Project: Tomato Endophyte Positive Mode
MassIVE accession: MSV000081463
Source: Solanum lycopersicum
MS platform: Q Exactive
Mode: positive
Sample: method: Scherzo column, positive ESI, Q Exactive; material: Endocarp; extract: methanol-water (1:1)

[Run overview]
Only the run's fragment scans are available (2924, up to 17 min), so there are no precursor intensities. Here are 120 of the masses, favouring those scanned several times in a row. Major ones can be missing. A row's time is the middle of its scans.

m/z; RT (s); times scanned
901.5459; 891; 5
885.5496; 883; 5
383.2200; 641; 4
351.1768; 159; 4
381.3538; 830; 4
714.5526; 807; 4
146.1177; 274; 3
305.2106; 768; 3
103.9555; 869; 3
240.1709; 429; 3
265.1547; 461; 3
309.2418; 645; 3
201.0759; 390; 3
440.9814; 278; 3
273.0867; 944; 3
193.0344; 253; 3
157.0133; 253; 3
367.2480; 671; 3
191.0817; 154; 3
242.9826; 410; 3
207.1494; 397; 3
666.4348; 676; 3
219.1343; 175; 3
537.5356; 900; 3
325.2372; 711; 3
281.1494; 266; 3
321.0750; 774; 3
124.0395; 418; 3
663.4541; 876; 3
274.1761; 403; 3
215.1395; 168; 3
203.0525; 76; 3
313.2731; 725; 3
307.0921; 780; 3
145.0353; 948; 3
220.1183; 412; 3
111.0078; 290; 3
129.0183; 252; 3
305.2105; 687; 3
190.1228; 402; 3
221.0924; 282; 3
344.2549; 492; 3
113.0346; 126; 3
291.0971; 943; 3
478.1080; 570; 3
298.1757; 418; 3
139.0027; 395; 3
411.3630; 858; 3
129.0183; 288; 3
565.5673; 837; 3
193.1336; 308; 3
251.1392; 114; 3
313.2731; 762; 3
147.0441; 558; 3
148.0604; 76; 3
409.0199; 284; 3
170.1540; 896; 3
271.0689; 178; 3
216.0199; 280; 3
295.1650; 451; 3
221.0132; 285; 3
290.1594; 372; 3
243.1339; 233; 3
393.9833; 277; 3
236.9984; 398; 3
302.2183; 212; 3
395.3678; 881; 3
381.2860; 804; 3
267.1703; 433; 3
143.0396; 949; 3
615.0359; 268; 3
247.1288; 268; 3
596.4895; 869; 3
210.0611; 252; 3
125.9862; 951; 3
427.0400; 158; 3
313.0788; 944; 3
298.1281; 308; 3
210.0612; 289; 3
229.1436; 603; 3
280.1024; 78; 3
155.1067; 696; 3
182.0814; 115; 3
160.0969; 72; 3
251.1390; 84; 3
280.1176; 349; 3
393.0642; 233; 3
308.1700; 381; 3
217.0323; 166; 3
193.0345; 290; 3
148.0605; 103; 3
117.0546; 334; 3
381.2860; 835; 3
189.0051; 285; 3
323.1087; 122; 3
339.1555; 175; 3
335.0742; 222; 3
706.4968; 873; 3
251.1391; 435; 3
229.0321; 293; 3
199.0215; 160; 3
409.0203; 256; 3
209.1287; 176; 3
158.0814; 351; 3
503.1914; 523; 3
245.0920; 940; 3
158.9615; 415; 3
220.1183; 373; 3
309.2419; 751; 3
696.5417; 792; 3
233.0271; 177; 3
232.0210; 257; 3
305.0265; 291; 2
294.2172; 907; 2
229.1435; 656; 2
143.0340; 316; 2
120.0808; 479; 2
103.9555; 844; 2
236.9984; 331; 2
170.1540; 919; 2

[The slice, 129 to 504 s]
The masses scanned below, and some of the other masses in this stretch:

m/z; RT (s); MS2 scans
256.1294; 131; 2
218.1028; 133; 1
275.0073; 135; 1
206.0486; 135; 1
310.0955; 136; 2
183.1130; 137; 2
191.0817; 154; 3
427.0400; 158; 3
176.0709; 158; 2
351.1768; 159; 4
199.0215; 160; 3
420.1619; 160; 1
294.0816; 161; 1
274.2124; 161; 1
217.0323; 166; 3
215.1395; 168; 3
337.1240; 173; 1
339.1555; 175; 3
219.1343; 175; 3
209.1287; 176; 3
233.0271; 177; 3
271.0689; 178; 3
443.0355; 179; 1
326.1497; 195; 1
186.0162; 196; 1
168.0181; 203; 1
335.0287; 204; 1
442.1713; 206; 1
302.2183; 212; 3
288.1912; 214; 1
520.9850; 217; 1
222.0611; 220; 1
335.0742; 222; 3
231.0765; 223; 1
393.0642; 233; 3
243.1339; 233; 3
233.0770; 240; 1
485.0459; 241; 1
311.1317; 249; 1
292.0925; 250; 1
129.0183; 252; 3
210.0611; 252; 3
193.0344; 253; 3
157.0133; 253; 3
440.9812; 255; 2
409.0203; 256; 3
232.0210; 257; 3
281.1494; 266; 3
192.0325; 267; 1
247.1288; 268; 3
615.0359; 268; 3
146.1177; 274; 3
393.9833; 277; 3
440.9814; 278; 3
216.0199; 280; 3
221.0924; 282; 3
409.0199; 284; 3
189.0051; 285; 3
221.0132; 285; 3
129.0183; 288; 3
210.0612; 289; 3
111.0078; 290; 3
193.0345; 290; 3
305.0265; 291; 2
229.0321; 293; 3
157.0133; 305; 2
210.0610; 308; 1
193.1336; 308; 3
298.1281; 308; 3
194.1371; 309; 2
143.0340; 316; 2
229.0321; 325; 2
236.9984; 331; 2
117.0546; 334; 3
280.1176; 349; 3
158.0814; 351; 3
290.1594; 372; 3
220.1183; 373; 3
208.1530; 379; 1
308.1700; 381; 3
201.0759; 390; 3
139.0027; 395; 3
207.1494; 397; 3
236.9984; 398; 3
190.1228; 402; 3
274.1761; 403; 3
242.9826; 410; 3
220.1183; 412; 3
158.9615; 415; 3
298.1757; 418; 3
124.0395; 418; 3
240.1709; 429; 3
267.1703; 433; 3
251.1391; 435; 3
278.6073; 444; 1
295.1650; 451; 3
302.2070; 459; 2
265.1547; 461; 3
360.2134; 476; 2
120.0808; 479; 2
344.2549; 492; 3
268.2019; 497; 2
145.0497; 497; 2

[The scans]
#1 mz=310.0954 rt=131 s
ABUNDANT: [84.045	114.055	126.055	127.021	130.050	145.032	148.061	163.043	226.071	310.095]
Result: Ion formula probably C11H20NO7S+. Estimated probability 0.59.
Assigned peaks:
  m/z 310.095 precursor
  m/z 226.071 C10H12NO5+
  m/z 163.043 C6H11O3S+
  m/z 148.061 C5H10NO4+
  m/z 145.032 C6H9O2S+
  m/z 130.050 C5H8NO3+
  m/z 127.021 C6H7OS+
  m/z 126.055 C6H8NO2+
  m/z 114.055 C5H8NO2+
  m/z 84.045 C4H6NO+

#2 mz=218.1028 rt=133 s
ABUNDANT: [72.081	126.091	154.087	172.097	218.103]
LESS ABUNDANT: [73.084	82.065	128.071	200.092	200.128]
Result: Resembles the [M+H]+ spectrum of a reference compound (CC(NC(C(=O)O)C(C)O)C(=O)O, m/z 192.0866); the precursor differs by +C2H2. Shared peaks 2, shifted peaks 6. Ion C9H16NO5+, neutral C9H15NO5. The scaffold is a hypothesis.
Assigned peaks:
  m/z 218.103 precursor
  m/z 200.092 C9H14NO4+ (H2O lost)
  m/z 172.097 C8H14NO3+ (CH2O2 lost)
  m/z 154.087 C8H12NO2+ (CH2O2 + H2O lost)
  m/z 128.071 C6H10NO2+ (C3H6O3 lost)
  m/z 126.091 C7H12NO+ (C2H4O4 lost)
  m/z 82.065 C5H8N+

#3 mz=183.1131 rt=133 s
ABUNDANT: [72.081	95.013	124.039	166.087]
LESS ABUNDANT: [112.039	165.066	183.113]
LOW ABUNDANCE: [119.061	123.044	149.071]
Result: Likely N-(4-aminobutyl)furan-2-carboxamide, NCCCCNC(=O)c1ccco1 (C9H14N2O2, [M+H]+). Estimated probability 0.75. Likely class: Furans.
Possible structures for C9H14N2O2 [M+H]+ (probability):
  N-(4-aminobutyl)furan-2-carboxamide, NCCCCNC(=O)c1ccco1: 75%
  other: 25%
Assigned peaks:
  m/z 183.113 precursor
  m/z 166.087 C9H12NO2+ (NH3 lost)
  m/z 149.071 C8H9N2O+
  m/z 124.039 C6H6NO2+ (*CNC(=O)c1ccco1)
  m/z 123.044 C7H7O2+ (C2H8N2 lost)
  m/z 119.061 C7H7N2+
  m/z 112.039 C5H6NO2+ (*NC(=O)c1ccco1)
  m/z 95.013 C5H3O2+ (*C(=O)c1ccco1)
  m/z 72.081 C4H10N+ (*CCCCN)

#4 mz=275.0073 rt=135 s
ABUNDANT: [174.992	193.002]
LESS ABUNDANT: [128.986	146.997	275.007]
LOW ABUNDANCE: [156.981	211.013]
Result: Reads as metal adduct ion. Estimated probability 0.89.

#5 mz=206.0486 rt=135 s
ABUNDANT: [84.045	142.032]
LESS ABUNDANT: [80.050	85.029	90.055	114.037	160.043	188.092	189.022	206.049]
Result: Likely formula C7H11NO4S ([M+H]+, ion C7H12NO4S+). Estimated probability 0.88.
Possible structures for C7H11NO4S [M+H]+ (probability):
  4-[[(1R)-1-carboxy-2-sulfanylethyl]amino]but-2-enoic acid, O=C(O)C=CCNC(CS)C(=O)O: 17%
  O=C(O)CCC1NC(C(=O)O)CS1 (in silico): 13%
  4-[(2R)-2-amino-2-carboxyethyl]sulfanylbut-2-enoic acid, NC(CSCC=CC(=O)O)C(=O)O: 4%
  other: 66%
Assigned peaks:
  m/z 206.049 precursor
  m/z 189.022 C7H9O4S+ (NH3 lost)
  m/z 160.043 C6H10NO2S+ (CH2O2 lost)
  m/z 142.032 C6H8NOS+ (CH2O2 + H2O lost)
  m/z 114.037 C5H8NS+ (C2H4O4 lost)
  m/z 90.055 C3H8NO2+
  m/z 85.029 C4H5O2+
  m/z 84.045 C4H6NO+
  m/z 80.050 C5H6N+

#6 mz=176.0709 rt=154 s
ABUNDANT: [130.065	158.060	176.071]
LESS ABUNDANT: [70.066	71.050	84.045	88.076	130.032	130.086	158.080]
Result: Ion formula C10H10NO2+; adduct and structure open. Estimated probability 1.00.
Assigned peaks:
  m/z 176.071 precursor
  m/z 158.060 C10H8NO+ (H2O lost)
  m/z 130.065 C9H8N+ (CH2O2 lost)
  m/z 84.045 C4H6NO+ (C6H4O lost)
  m/z 71.050 C4H7O+

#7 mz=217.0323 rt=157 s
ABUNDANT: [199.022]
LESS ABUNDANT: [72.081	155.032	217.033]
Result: Likely formula C6H10O7 ([M+Na]+, ion C6H10NaO7+). Estimated probability 0.96.
Possible structures for C6H10O7 [M+Na]+ (probability):
  2,3,4,5-tetrahydroxy-6-oxohexanoic acid, O=CC(O)C(O)C(O)C(O)C(=O)O: 32%
  Glucuronic acid, O=C(O)C1OC(O)C(O)C(O)C1O: 7%
  beta-fructuronic acid, O=C(O)C1OC(O)(CO)C(O)C1O: 4%
  other: 57%
Assigned peaks:
  m/z 217.033 precursor
  m/z 199.022 C6H8NaO6+ (H2O lost)
  m/z 155.032 C5H8NaO4+ (CH2O3 lost)

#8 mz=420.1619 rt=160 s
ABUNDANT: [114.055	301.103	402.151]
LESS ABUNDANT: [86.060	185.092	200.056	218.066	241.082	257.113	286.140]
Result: Likely formula C16H25N3O10 ([M+H]+, ion C16H26N3O10+). Estimated probability 0.95.
Assigned peaks:
  m/z 402.151 C16H24N3O9+ (H2O lost)
  m/z 301.103 C12H17N2O7+
  m/z 286.140 C12H20N3O5+
  m/z 257.113 C11H17N2O5+
  m/z 241.082 C10H13N2O5+
  m/z 218.066 C8H12NO6+
  m/z 200.056 C8H10NO5+
  m/z 185.092 C8H13N2O3+
  m/z 114.055 C5H8NO2+
  m/z 86.060 C4H8NO+

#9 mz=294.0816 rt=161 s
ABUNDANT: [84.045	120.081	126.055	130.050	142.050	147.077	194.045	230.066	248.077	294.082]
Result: Best formula C10H15NO9 as [M+H]+; not identified further.
Assigned peaks:
  m/z 294.082 precursor
  m/z 248.077 C9H14NO7+ (CH2O2 lost)
  m/z 230.066 C9H12NO6+ (CH2O2 + H2O lost)
  m/z 194.045 C9H8NO4+
  m/z 142.050 C6H8NO3+
  m/z 130.050 C5H8NO3+
  m/z 126.055 C6H8NO2+
  m/z 120.081 C8H10N+
  m/z 84.045 C4H6NO+

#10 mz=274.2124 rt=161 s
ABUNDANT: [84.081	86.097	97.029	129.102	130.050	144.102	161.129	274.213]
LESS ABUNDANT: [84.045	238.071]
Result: Likely formula C13H27N3O3 ([M+H]+, ion C13H28N3O3+). Estimated probability 1.00.
Assigned peaks:
  m/z 274.213 precursor
  m/z 161.129 C7H17N2O2+
  m/z 144.102 C7H14NO2+
  m/z 130.050 C5H8NO3+
  m/z 129.102 C6H13N2O+
  m/z 97.029 C5H5O2+
  m/z 86.097 C5H12N+
  m/z 84.081 C5H10N+
  m/z 84.045 C4H6NO+

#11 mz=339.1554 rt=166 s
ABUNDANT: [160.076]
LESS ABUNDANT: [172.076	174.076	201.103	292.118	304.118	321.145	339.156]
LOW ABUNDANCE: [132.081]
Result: Likely formula C16H22N2O6 ([M+H]+, ion C16H23N2O6+). Estimated probability 1.00.
Possible structures for C16H22N2O6 [M+H]+ (probability):
  Oc1ccc2[nH]cc(CCNCC3(O)OCC(O)C(O)C3O)c2c1: 11%
  OCC1OC(O)C(NCCc2c[nH]c3ccc(O)cc23)C(O)C1O (in silico): 4%
  OCC1OC(NCCc2c[nH]c3ccc(O)cc23)C(O)C(O)C1O (in silico): 4%
  other: 81%
Assigned peaks:
  m/z 339.156 precursor
  m/z 321.145 C16H21N2O5+ (H2O lost)
  m/z 304.118 C16H18NO5+ (H2O + NH3 lost)
  m/z 292.118 C15H18NO5+ (CH5NO lost)
  m/z 201.103 C12H13N2O+
  m/z 174.076 C7H12NO4+
  m/z 172.076 C11H10NO+
  m/z 160.076 C10H10NO+

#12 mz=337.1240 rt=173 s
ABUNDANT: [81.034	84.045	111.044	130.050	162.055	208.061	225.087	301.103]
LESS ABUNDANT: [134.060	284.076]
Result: Likely formula C12H20N2O9 ([M+H]+, ion C12H21N2O9+). Estimated probability 0.98. Likely class: Carboxylic acids and derivatives.
Assigned peaks:
  m/z 301.103 C12H17N2O7+ (2 H2O lost)
  m/z 284.076 C12H14NO7+ (2 H2O + NH3 lost)
  m/z 225.087 C10H13N2O4+
  m/z 208.061 C10H10NO4+
  m/z 162.055 C9H8NO2+
  m/z 134.060 C8H8NO+
  m/z 130.050 C5H8NO3+
  m/z 111.044 C6H7O2+
  m/z 84.045 C4H6NO+
  m/z 81.034 C5H5O+

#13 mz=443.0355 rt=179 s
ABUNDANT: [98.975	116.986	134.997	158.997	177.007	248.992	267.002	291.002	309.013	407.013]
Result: Losses from the precursor: 2 H2O to 407.013, C6H8O6 to 267.002. Candidate ion formulas, none certain: C15H17NaO12P+, score 0.39; C11H15N4O13S+, score 0.23.

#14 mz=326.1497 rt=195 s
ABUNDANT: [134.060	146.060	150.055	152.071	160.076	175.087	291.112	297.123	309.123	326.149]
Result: Likely formula C18H19N3O3 ([M+H]+, ion C18H20N3O3+). Estimated probability 0.83.
Possible structures for C18H19N3O3 [M+H]+ (probability):
  Cc1ncc(CO)c(C=NCCc2c[nH]c3ccc(O)cc23)c1O: 20%
  Cc1ncc(CO)c(C2NCCc3c2[nH]c2ccc(O)cc32)c1O (in silico): 7%
  other: 73%
Assigned peaks:
  m/z 326.149 precursor
  m/z 309.123 C18H17N2O3+ (NH3 lost)
  m/z 297.123 C17H17N2O3+ (CH3N lost)
  m/z 291.112 C18H15N2O2+ (H2O + NH3 lost)
  m/z 175.087 C10H11N2O+
  m/z 160.076 C10H10NO+
  m/z 152.071 C8H10NO2+
  m/z 150.055 C8H8NO2+
  m/z 146.060 C9H8NO+
  m/z 134.060 C8H8NO+

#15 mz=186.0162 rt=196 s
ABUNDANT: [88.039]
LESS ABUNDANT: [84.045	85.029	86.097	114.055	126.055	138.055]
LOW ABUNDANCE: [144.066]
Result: [M+H]+ of C3H8NO6P; a weak lead is O-phosphoserine, NC(COP(=O)(O)O)C(=O)O or something close to it. Estimated probability 0.55.
Possible structures for C3H8NO6P [M+H]+ (probability):
  O-phosphoserine, NC(COP(=O)(O)O)C(=O)O: 33%
  2-phosphonooxyethylcarbamic acid, O=C(O)NCCOP(=O)(O)O: 4%
  other: 63%
Assigned peaks:
  m/z 88.039 C3H6NO2+ (H3PO4 lost)

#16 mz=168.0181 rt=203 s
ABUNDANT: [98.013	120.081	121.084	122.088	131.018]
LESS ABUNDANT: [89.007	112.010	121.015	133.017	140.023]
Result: Losses from the precursor: CO to 140.023.

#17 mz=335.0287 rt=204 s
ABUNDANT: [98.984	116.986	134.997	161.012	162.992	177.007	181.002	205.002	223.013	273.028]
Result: No confident match or formula.

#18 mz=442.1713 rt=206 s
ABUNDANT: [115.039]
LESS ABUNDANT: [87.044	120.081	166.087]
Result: Ion formula C20H28NO10+; adduct and structure open. Estimated probability 0.98.
Assigned peaks:
  m/z 166.087 C9H12NO2+
  m/z 120.081 C8H10N+
  m/z 115.039 C5H7O3+
  m/z 87.044 C4H7O2+

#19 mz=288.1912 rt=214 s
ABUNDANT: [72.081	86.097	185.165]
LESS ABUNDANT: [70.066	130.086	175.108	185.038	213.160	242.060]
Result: [M+H]+ of C13H25N3O4; a weak lead is Ile-Val-Gly, CCC(C)C(N)C(=O)NC(C(=O)NCC(=O)O)C(C)C or something close to it. Estimated probability 0.51.
Possible structures for C13H25N3O4 [M+H]+ (probability):
  Ile-Val-Gly, CCC(C)C(N)C(=O)NC(C(=O)NCC(=O)O)C(C)C: 43%
  Val-Ile-Gly, CCC(C)C(NC(=O)C(N)C(C)C)C(=O)NCC(=O)O: 4%
  other: 53%
Assigned peaks:
  m/z 213.160 C11H21N2O2+ (C2H5NO2 lost)
  m/z 185.165 C10H21N2O+
  m/z 175.108 C7H15N2O3+
  m/z 130.086 C6H12NO2+
  m/z 86.097 C5H12N+
  m/z 72.081 C4H10N+
  m/z 70.066 C4H8N+

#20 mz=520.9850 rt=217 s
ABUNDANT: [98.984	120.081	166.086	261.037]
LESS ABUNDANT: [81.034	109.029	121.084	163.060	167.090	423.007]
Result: By mass alone: 163.060 C6H11O5+, 120.081 C8H10N+, 109.029 C6H5O2+, 81.034 C5H5O+. Possible markers: 120.081 (phenylalanine immonium).

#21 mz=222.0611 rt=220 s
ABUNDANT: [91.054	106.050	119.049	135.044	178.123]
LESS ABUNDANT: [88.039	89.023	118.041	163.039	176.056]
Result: Losses from the precursor: CH2O2 to 176.056. By mass alone: 106.050 C3H8NO3+, 89.023 C3H5O3+, 88.039 C3H6NO2+.

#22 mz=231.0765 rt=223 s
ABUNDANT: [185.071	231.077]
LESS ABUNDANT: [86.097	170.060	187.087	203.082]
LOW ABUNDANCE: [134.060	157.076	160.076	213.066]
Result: Likely formula C12H10N2O3 ([M+H]+, ion C12H11N2O3+). Estimated probability 0.80.
Possible structures for C12H10N2O3 [M+H]+ (probability):
  O=C1NC(C(=O)O)Cc2c[nH]c3cccc1c23: 7%
  O=C1NC(C(=O)O)Cc2c1[nH]c1ccccc21: 7%
  other: 86%
Assigned peaks:
  m/z 231.077 precursor
  m/z 213.066 C12H9N2O2+ (H2O lost)
  m/z 203.082 C11H11N2O2+ (CO lost)
  m/z 187.087 C11H11N2O+ (CO2 lost)
  m/z 185.071 C11H9N2O+ (CH2O2 lost)
  m/z 170.060 C11H8NO+ (CH3NO2 lost)
  m/z 160.076 C10H10NO+ (C2HNO2 lost)
  m/z 157.076 C10H9N2+ (C2H2O3 lost)
  m/z 134.060 C8H8NO+ (C4H3NO2 lost)

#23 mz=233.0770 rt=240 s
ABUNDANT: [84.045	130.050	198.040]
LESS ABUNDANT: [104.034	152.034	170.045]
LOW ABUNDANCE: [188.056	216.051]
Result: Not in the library, but it fragments like Aceglutamide (CC(=O)NC(CCC(N)=O)C(=O)O) offset by +43.9898 = +CO2. (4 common, 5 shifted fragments) That gives C8H12N2O6 ([M+H]+). The formula is firmer than the structure.
Assigned peaks:
  m/z 216.051 C8H10NO6+ (NH3 lost)
  m/z 188.056 C7H10NO5+ (CH3NO lost)
  m/z 130.050 C5H8NO3+
  m/z 104.034 C3H6NO3+
  m/z 84.045 C4H6NO+

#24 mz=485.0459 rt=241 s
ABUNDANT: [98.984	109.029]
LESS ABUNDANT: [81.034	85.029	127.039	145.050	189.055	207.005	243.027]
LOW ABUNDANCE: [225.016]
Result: Ion formula C12H23O16P2+; adduct and structure open. Estimated probability 0.92.
Possible structures for C12H24O17P2 [M+H-H2O]+ (probability):
  O=P(O)(O)OCC1OC(OC2C(COP(=O)(O)O)OC(O)C(O)C2O)C(O)C(O)C1O: 14%
  O=P(O)(O)OCC1OC(OP(=O)(O)OCC2OC(O)C(O)C(O)C2O)C(O)C(O)C1O: 10%
  other: 76%
Assigned peaks:
  m/z 243.027 C6H12O8P+
  m/z 225.016 C6H10O7P+
  m/z 207.005 C6H8O6P+
  m/z 189.055 C11H9O3+
  m/z 145.050 C6H9O4+
  m/z 127.039 C6H7O3+
  m/z 109.029 C6H5O2+
  m/z 98.984 H4O4P+
  m/z 85.029 C4H5O2+
  m/z 81.034 C5H5O+

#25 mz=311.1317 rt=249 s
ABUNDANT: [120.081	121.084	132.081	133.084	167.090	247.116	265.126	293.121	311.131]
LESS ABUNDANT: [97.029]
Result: Losses from the precursor: H2O to 293.121, CH2O2 to 265.126, CH2O2 + H2O to 247.116. By mass alone: 132.081 C9H10N+, 120.081 C8H10N+, 97.029 C5H5O2+. Possible markers: 120.081 (phenylalanine immonium).

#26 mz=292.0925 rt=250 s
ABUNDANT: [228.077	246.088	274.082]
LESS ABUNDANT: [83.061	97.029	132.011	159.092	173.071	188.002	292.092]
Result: Likely formula C13H13N3O5 ([M+H]+, ion C13H14N3O5+). Estimated probability 0.92.
Assigned peaks:
  m/z 292.092 precursor
  m/z 274.082 C13H12N3O4+ (H2O lost)
  m/z 246.088 C12H12N3O3+ (CH2O2 lost)
  m/z 228.077 C12H10N3O2+ (CH2O2 + H2O lost)
  m/z 173.071 C10H9N2O+
  m/z 159.092 C10H11N2+
  m/z 97.029 C5H5O2+
  m/z 83.061 C4H7N2+

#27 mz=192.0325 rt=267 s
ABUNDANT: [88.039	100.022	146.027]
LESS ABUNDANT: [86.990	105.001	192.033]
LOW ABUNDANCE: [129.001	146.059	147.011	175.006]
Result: [M+H]+ of C6H9NO4S; best candidate, uncertain: 2-methyl-1,3-thiazolidine-2,4-dicarboxylic acid, CC1(C(=O)O)NC(C(=O)O)CS1. Estimated probability 0.50.
Possible structures for C6H9NO4S [M+H]+ (probability):
  2-methyl-1,3-thiazolidine-2,4-dicarboxylic acid, CC1(C(=O)O)NC(C(=O)O)CS1: 50%
  2-(carboxymethyl)-1,3-thiazolidine-4-carboxylic acid, O=C(O)CC1NC(C(=O)O)CS1: 8%
  2-methyl-1,3-thiazolidine-2,5-dicarboxylic acid, CC1(C(=O)O)NCC(C(=O)O)S1: 5%
  thiomorpholine-3,5-dicarboxylic acid, O=C(O)C1CSCC(C(=O)O)N1: 4%
  other: 33%
Assigned peaks:
  m/z 192.033 precursor
  m/z 175.006 C6H7O4S+ (NH3 lost)
  m/z 146.027 C5H8NO2S+ (CH2O2 lost)
  m/z 129.001 C5H5O2S+ (CH5NO2 lost)
  m/z 105.001 C3H5O2S+ (C3H5NO2 lost)
  m/z 100.022 C4H6NS+ (C2H4O4 lost)
  m/z 88.039 C3H6NO2+
  m/z 86.990 C3H3OS+

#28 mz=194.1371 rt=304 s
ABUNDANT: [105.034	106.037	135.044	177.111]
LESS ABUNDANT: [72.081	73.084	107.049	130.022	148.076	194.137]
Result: Ion formula C11H17N2O+; adduct and structure open. The selected precursor is its M+1 isotope peak.

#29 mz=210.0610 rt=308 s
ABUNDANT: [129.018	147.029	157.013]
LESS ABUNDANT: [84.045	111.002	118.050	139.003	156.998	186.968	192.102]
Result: Likely Citric acid, O=C(O)CC(O)(CC(=O)O)C(=O)O (C6H8O7, [M+NH4]+). Estimated probability 0.87.
Possible structures for C6H8O7 [M+NH4]+ (probability):
  Citric acid, O=C(O)CC(O)(CC(=O)O)C(=O)O: 87%
  other: 13%
Assigned peaks:
  m/z 157.013 C6H5O5+ (2 H2O + NH3 lost)
  m/z 147.029 C5H7O5+ (CH5NO2 lost)
  m/z 129.018 C5H5O4+

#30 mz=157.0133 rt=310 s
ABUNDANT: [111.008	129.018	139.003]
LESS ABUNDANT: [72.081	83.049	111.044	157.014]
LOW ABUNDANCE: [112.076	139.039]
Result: Comes out with scan 29, and the two masses fit one molecule, C6H8O7, as [M+NH4]+ there and [M+H-2H2O]+ here. Going by this scan only: [M+H-H2O]+ of C6H6O6; a weak lead is Aconitic acid, O=C(O)C=C(CC(=O)O)C(=O)O or something close to it. Estimated probability 0.52.
Assigned peaks:
  m/z 157.014 precursor
  m/z 129.018 C5H5O4+ (CO lost)
  m/z 111.008 C5H3O3+ (CH2O2 lost)

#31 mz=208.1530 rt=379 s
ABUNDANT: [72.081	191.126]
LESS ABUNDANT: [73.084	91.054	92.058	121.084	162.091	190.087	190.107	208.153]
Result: Ion formula C12H19N2O+; adduct and structure open. The selected precursor is its M+1 isotope peak.

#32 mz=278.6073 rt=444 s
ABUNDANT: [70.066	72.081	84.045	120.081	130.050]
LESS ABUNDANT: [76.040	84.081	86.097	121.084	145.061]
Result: By mass alone: 76.040 C2H6NO2+, 72.081 C4H10N+, 70.066 C4H8N+. Possible markers: 70.066 (proline immonium).

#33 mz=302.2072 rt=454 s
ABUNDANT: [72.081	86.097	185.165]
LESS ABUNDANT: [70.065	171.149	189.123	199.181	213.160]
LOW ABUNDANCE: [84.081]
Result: [M+H]+ of C14H27N3O4; a weak lead is Ile-Val-Ala, CCC(C)C(N)C(=O)NC(C(=O)NC(C)C(=O)O)C(C)C or something close to it. Estimated probability 0.51.
Possible structures for C14H27N3O4 [M+H]+ (probability):
  Ile-Val-Ala, CCC(C)C(N)C(=O)NC(C(=O)NC(C)C(=O)O)C(C)C: 14%
  Val-Ile-Ala, CCC(C)C(NC(=O)C(N)C(C)C)C(=O)NC(C)C(=O)O: 4%
  Leu-Val-Ala, CC(C)CC(N)C(=O)NC(C(=O)NC(C)C(=O)O)C(C)C: 3%
  other: 79%
Assigned peaks:
  m/z 213.160 C11H21N2O2+ (C3H7NO2 lost)
  m/z 199.181 C11H23N2O+
  m/z 189.123 C8H17N2O3+
  m/z 185.165 C10H21N2O+
  m/z 171.149 C9H19N2O+
  m/z 86.097 C5H12N+
  m/z 72.081 C4H10N+
  m/z 70.065 C4H8N+

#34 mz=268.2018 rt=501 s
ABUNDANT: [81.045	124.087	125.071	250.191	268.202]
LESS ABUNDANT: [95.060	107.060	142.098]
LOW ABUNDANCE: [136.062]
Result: [M+H]+ of C14H25N3O2; best candidate, uncertain: CCCCCCCC(=O)NC(CO)Cc1cnc[nH]1. Estimated probability 0.64.
Possible structures for C14H25N3O2 [M+H]+ (probability):
  CCCCCCCC(=O)NC(CO)Cc1cnc[nH]1: 64%
  other: 36%
Assigned peaks:
  m/z 268.202 precursor
  m/z 250.191 C14H24N3O+ (H2O lost)
  m/z 142.098 C6H12N3O+
  m/z 125.071 C6H9N2O+
  m/z 124.087 C6H10N3+
  m/z 107.060 C6H7N2+
  m/z 95.060 C5H7N2+
  m/z 81.045 C4H5N2+

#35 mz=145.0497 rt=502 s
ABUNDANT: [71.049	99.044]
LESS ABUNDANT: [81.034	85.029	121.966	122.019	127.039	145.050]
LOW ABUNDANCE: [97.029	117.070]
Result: Ion formula C6H9O4+; adduct and structure open. Estimated probability 1.00.
Assigned peaks:
  m/z 145.050 precursor
  m/z 127.039 C6H7O3+ (H2O lost)
  m/z 99.044 C5H7O2+ (CH2O2 lost)
  m/z 97.029 C5H5O2+ (CH4O2 lost)
  m/z 85.029 C4H5O2+ (C2H4O2 lost)
  m/z 81.034 C5H5O+ (CH2O2 + H2O lost)
  m/z 71.049 C4H7O+ (C2H2O3 lost)

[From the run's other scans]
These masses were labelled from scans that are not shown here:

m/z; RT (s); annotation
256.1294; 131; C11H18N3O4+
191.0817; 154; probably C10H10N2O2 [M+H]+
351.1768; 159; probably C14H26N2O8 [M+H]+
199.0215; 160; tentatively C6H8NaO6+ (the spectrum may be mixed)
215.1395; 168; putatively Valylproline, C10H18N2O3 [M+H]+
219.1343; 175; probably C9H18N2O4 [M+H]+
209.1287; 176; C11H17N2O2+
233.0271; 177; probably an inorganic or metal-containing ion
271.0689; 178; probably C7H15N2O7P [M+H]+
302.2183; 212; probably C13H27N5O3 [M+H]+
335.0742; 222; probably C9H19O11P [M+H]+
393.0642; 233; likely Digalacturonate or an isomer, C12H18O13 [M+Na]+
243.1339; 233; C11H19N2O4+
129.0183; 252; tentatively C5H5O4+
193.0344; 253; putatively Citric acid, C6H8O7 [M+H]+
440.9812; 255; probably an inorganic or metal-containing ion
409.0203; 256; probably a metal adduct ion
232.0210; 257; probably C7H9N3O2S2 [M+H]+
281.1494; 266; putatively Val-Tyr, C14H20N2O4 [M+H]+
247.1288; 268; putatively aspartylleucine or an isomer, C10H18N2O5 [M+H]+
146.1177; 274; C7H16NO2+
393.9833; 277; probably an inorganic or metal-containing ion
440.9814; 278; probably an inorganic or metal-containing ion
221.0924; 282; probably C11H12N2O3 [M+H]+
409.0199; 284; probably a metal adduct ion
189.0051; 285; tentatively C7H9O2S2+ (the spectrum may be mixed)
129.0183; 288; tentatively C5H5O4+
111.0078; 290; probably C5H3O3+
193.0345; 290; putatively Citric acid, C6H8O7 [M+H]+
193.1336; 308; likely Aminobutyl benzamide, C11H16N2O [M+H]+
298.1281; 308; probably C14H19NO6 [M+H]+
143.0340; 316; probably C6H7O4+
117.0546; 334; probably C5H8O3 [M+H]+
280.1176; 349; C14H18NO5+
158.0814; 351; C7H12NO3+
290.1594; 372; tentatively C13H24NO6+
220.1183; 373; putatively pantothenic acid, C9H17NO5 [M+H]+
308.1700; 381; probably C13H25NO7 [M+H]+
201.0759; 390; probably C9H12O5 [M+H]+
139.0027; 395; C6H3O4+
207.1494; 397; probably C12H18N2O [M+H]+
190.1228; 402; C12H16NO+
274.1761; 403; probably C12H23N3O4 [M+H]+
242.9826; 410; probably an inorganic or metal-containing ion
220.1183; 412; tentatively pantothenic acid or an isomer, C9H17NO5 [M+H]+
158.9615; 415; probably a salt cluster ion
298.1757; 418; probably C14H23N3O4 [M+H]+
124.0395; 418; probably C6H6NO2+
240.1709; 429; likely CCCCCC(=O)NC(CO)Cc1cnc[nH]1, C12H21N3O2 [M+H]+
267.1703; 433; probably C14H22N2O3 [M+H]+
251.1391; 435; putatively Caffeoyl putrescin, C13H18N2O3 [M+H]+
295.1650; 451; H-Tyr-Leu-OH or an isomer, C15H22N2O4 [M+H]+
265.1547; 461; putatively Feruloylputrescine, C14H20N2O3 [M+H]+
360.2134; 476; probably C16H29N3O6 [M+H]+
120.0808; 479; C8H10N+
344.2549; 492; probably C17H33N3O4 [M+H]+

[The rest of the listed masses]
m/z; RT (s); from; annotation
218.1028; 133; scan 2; probably C9H15NO5 [M+H]+
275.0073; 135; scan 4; probably a metal adduct ion
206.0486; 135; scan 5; probably C7H11NO4S [M+H]+
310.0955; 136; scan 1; tentatively C11H20NO7S+
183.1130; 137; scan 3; likely N-(4-aminobutyl)furan-2-carboxamide, C9H14N2O2 [M+H]+
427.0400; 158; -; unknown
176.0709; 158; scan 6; C10H10NO2+
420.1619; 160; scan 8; probably C16H25N3O10 [M+H]+
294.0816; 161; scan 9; probably C10H15NO9 [M+H]+
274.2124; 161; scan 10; probably C13H27N3O3 [M+H]+
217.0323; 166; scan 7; probably C6H10O7 [M+Na]+
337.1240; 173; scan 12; probably C12H20N2O9 [M+H]+
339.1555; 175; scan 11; probably C16H22N2O6 [M+H]+
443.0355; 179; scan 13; unknown
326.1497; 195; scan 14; probably C18H19N3O3 [M+H]+
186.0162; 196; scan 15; tentatively O-phosphoserine or an isomer, C3H8NO6P [M+H]+
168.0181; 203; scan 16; unknown
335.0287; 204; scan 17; unknown
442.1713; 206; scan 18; C20H28NO10+
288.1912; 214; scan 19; tentatively Ile-Val-Gly or an isomer, C13H25N3O4 [M+H]+
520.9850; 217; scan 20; unknown
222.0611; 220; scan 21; unknown
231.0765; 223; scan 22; probably C12H10N2O3 [M+H]+
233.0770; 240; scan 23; probably C8H12N2O6 [M+H]+
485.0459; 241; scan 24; C12H23O16P2+
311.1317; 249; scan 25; unknown
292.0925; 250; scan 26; probably C13H13N3O5 [M+H]+
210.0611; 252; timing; probably [M+NH4]+ of the molecule that gives 193.0344 (putatively Citric acid)
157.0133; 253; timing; probably [M+H-2H2O]+ of the molecule that gives 193.0344 (putatively Citric acid)
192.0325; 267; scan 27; tentatively 2-methyl-1,3-thiazolidine-2,4-dicarboxylic acid, C6H9NO4S [M+H]+
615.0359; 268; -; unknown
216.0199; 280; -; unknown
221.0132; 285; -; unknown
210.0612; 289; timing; probably [M+NH4]+ of the molecule that gives 193.0345 (putatively Citric acid)
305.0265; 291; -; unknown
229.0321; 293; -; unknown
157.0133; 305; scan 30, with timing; tentatively Aconitic acid or an isomer, C6H6O6 [M+H-H2O]+, though it may just be [M+H-2H2O]+ of the molecule that gives 210.0610 (likely Citric acid)
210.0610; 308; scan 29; likely Citric acid, C6H8O7 [M+NH4]+
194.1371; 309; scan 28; perhaps an isotope peak of C11H17N2O+
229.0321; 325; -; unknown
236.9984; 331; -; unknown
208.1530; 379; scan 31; perhaps an isotope peak of C12H19N2O+
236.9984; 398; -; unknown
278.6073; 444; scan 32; unknown
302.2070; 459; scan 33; tentatively Ile-Val-Ala or an isomer, C14H27N3O4 [M+H]+
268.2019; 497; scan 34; tentatively CCCCCCCC(=O)NC(CO)Cc1cnc[nH]1, C14H25N3O2 [M+H]+
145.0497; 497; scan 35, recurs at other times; C6H9O4+ (perhaps background, or a peak's tail)

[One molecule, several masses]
- At 253 s, 3 masses probably come from one molecule, putatively Citric acid (C6H8O7): 193.0344 [M+H]+, 210.0611 [M+NH4]+ and 157.0133 [M+H-2H2O]+.
- At 290 s, 2 masses probably come from one molecule, putatively Citric acid (C6H8O7): 193.0345 [M+H]+ and 210.0612 [M+NH4]+.